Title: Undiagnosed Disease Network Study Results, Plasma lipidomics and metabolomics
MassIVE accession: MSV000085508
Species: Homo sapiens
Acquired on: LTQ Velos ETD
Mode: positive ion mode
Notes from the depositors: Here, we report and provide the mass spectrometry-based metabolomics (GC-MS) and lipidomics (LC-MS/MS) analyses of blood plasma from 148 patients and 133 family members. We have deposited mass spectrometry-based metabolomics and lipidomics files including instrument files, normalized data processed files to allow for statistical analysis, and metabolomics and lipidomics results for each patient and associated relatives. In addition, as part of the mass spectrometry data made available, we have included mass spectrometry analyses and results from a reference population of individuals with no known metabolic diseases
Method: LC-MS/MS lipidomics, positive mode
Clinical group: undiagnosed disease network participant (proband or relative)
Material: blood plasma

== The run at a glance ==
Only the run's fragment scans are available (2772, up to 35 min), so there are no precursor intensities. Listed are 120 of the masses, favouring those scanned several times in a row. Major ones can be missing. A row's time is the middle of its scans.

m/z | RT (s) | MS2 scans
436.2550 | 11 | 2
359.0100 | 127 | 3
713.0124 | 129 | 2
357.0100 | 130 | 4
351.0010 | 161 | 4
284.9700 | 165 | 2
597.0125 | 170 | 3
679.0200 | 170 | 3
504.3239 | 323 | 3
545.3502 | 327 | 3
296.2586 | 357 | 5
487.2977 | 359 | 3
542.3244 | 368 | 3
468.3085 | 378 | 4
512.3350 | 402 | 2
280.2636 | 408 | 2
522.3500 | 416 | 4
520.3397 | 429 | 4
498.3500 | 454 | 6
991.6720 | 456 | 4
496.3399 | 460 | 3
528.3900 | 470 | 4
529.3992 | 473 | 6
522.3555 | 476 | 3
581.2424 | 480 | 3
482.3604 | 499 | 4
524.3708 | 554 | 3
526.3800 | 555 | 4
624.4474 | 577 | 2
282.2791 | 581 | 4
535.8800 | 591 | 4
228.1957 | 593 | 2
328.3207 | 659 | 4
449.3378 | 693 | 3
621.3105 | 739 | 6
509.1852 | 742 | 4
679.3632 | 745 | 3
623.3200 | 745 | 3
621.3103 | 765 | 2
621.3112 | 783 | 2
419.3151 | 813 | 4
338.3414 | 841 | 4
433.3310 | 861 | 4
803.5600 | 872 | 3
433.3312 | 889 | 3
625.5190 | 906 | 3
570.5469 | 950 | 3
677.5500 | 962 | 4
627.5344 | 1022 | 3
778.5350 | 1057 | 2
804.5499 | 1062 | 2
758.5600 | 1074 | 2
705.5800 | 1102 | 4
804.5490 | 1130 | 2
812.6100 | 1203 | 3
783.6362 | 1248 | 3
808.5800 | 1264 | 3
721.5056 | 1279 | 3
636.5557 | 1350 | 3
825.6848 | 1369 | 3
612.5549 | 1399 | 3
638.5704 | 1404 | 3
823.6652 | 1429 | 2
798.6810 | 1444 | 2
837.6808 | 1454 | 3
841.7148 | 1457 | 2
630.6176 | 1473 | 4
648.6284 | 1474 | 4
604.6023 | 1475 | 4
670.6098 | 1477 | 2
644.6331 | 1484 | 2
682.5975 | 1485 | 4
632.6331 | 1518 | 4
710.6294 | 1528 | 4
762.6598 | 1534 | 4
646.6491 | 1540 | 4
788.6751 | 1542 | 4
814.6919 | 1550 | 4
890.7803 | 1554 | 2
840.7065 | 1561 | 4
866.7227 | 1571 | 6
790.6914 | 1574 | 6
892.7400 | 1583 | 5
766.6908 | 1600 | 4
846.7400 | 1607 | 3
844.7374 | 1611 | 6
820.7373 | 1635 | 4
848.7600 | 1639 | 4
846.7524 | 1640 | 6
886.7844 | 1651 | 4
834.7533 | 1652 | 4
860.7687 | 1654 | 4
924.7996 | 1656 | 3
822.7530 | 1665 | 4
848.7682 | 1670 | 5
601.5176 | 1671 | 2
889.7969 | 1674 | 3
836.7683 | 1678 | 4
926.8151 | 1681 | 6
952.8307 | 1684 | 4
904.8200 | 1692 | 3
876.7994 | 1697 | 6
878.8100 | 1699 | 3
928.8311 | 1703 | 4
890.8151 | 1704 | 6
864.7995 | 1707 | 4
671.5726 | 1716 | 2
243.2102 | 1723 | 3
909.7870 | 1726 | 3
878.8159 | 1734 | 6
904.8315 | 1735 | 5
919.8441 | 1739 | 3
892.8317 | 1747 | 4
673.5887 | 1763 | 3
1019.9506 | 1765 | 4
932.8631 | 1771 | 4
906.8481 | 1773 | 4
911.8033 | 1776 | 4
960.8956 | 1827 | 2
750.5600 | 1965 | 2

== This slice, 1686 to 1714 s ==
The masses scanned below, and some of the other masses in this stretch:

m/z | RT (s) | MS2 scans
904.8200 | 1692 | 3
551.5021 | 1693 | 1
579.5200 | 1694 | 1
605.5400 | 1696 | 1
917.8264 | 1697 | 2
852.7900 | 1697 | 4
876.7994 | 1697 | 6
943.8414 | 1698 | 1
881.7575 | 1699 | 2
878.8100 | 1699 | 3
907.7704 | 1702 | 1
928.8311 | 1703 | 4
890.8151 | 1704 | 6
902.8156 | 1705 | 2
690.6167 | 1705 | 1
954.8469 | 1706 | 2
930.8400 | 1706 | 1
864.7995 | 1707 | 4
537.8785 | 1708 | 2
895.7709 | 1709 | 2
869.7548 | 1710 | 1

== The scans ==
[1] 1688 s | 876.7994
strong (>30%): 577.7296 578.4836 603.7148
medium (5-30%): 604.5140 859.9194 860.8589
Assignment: Composition C55H106NO6+; not identified further. This scan alone may not settle the call.

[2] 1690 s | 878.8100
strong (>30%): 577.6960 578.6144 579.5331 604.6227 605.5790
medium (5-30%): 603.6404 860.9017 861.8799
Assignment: Best ion formula, uncertain: C55H106NO6+. The selected precursor is its M+2 isotope peak.

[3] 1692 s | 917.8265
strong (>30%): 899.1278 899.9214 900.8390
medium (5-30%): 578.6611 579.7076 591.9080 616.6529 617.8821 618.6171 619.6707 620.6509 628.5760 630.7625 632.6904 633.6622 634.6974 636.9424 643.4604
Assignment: Best ion formula, uncertain: C57H109N2O6+. This scan alone may not settle the call. Some main peaks are unassigned, so the spectrum may be mixed.

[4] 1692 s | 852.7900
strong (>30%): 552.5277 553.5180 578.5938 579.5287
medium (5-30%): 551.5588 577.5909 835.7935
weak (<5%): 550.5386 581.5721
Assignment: Best ion formula, uncertain: C53H104NO6+. The selected precursor is its M+2 isotope peak.

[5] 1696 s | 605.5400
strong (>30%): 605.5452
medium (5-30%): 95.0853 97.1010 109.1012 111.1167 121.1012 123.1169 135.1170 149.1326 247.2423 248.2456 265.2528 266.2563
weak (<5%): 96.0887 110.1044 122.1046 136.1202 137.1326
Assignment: Best ion formula, uncertain: C39H71O4+.

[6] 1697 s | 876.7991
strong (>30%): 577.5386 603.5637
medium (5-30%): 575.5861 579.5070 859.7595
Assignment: Composition C55H106NO6+; not identified further. This scan alone may not settle the call.

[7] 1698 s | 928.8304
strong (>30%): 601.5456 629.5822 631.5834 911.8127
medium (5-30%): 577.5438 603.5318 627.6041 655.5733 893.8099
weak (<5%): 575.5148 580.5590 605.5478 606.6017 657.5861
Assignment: Composition C59H110NO6+; not identified further.

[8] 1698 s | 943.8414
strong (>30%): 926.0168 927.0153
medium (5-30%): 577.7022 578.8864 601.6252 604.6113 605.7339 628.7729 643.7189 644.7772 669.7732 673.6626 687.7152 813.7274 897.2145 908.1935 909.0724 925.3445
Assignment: Best ion formula, uncertain: C59H111N2O6+. This ion alone may not settle the call. Some main peaks are unassigned, so the spectrum may be mixed.

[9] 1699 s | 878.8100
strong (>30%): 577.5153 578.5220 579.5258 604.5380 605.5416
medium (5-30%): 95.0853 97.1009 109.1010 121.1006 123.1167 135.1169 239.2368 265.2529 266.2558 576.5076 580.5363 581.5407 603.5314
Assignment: Best ion formula, uncertain: C55H106NO6+. The selected precursor is its M+2 isotope peak.

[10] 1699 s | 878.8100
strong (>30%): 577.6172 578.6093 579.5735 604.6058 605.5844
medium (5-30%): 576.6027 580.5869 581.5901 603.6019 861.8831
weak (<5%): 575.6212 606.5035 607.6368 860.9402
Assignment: Best ion formula, uncertain: C55H106NO6+. The selected precursor is its M+2 isotope peak.

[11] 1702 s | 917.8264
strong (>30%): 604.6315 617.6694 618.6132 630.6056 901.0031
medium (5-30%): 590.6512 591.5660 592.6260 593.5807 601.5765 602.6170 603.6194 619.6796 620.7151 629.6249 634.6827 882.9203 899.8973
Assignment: Best ion formula, uncertain: C57H109N2O6+. This ion alone may not settle the call.

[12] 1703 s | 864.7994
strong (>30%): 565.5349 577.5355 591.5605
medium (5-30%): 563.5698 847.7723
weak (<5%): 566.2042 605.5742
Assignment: Best ion formula, uncertain: C54H106NO6+.

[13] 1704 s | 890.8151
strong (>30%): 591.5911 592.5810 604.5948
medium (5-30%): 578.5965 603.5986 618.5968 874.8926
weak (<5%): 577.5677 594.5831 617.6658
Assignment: Composition C56H108NO6+; not identified further. This scan alone may not settle the call.

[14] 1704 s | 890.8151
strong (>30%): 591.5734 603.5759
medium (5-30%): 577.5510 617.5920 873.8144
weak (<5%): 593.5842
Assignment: Ion C56H108NO6+, likely [M+NH4]+ of C56H104O6; structure open. This scan alone may not settle the call.
Fragment ions:
  591.5734 C39H75O3+
  873.8144 C56H107NO5+•

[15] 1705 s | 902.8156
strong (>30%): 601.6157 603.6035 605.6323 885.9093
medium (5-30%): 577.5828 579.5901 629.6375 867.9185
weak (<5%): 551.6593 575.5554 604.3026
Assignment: Composition C57H108NO6+; not identified further. This scan alone may not settle the call.

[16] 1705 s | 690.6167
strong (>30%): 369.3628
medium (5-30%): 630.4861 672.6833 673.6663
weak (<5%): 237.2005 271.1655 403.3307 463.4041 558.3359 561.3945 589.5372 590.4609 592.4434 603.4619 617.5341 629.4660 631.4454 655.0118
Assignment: Best ion formula, uncertain: C47H80NO2+. This scan alone may not settle the call.

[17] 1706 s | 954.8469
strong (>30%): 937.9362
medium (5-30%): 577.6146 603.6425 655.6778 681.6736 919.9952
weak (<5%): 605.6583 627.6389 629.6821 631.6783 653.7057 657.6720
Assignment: Best ion formula, uncertain: C61H112NO6+. Some main peaks are unassigned, so the spectrum may be mixed.

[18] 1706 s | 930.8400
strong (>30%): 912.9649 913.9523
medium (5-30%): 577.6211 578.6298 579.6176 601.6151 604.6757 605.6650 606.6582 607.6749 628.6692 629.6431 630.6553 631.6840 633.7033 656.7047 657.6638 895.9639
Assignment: Best ion formula, uncertain: C59H110NO6+. The selected precursor is its M+2 isotope peak.

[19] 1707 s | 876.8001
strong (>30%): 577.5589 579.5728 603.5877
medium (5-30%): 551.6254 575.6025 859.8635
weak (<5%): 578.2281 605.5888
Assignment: Composition C55H106NO6+; not identified further. This scan alone may not settle the call.

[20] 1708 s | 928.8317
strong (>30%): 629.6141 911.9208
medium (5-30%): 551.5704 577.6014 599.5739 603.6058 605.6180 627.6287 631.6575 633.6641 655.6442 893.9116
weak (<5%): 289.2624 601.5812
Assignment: Best ion formula, uncertain: C59H110NO6+.

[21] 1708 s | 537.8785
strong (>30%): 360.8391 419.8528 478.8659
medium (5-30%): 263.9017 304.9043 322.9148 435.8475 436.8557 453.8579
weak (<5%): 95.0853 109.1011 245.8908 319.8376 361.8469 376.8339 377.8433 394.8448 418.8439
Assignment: Reads as inorganic or metal-containing ion.

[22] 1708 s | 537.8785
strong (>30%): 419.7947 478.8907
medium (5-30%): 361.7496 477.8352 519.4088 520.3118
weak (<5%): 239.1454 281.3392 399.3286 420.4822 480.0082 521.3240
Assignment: Reads as inorganic or metal-containing ion.

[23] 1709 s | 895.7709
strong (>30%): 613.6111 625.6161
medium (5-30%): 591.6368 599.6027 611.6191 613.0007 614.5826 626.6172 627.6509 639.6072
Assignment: Ion C56H104NaO6+, likely [M+Na]+ of C56H104O6; structure open. Likely class: Glycerolipids. This scan alone may not settle the call.
Fragment ions:
  613.6111 C39H81O4+

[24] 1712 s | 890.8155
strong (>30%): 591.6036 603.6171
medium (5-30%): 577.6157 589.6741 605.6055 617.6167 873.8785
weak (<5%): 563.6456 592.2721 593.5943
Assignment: Composition C56H108NO6+; not identified further. This scan alone may not settle the call.

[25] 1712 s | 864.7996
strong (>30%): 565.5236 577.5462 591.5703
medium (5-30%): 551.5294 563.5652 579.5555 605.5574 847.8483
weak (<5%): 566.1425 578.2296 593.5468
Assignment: Best ion formula, uncertain: C54H106NO6+.

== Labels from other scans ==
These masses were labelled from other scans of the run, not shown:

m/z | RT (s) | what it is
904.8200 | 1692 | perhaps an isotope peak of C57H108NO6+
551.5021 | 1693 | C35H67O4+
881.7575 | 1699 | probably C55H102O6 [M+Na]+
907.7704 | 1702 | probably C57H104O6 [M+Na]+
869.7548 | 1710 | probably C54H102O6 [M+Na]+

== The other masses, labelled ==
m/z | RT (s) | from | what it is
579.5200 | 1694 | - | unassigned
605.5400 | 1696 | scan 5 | perhaps an isotope peak of C39H71O4+
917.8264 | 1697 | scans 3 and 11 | tentatively C57H109N2O6+ (the spectrum may be mixed)
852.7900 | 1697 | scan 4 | perhaps an isotope peak of C53H104NO6+
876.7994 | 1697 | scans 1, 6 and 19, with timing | probably [M+NH4]+ of the molecule that gives 881.7575 (C55H102O6)
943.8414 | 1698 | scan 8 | tentatively C59H111N2O6+ (the spectrum may be mixed)
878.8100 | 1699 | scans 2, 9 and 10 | perhaps an isotope peak of C55H106NO6+
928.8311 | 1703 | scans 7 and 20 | probably C59H110NO6+
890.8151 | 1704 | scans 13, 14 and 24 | probably C56H104O6 [M+NH4]+
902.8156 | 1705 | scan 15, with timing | probably [M+NH4]+ of the molecule that gives 907.7704 (C57H104O6)
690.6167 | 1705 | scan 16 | tentatively C47H80NO2+
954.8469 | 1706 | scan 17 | tentatively C61H112NO6+ (the spectrum may be mixed)
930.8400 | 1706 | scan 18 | perhaps an isotope peak of C59H110NO6+
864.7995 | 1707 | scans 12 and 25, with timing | probably [M+NH4]+ of the molecule that gives 869.7548 (C54H102O6)
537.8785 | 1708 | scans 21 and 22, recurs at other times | probably an inorganic or metal-containing ion (perhaps background, or a peak's tail)
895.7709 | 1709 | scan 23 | probably C56H104O6 [M+Na]+

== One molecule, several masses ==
- At 1699 s, 2 masses probably come from one molecule, C55H102O6: 881.7575 [M+Na]+ and 876.7994 [M+NH4]+.
- At 1702 s, 2 masses probably come from one molecule, C57H104O6: 907.7704 [M+Na]+ and 902.8156 [M+NH4]+.
- At 1710 s, 2 masses probably come from one molecule, C54H102O6: 869.7548 [M+Na]+ and 864.7995 [M+NH4]+.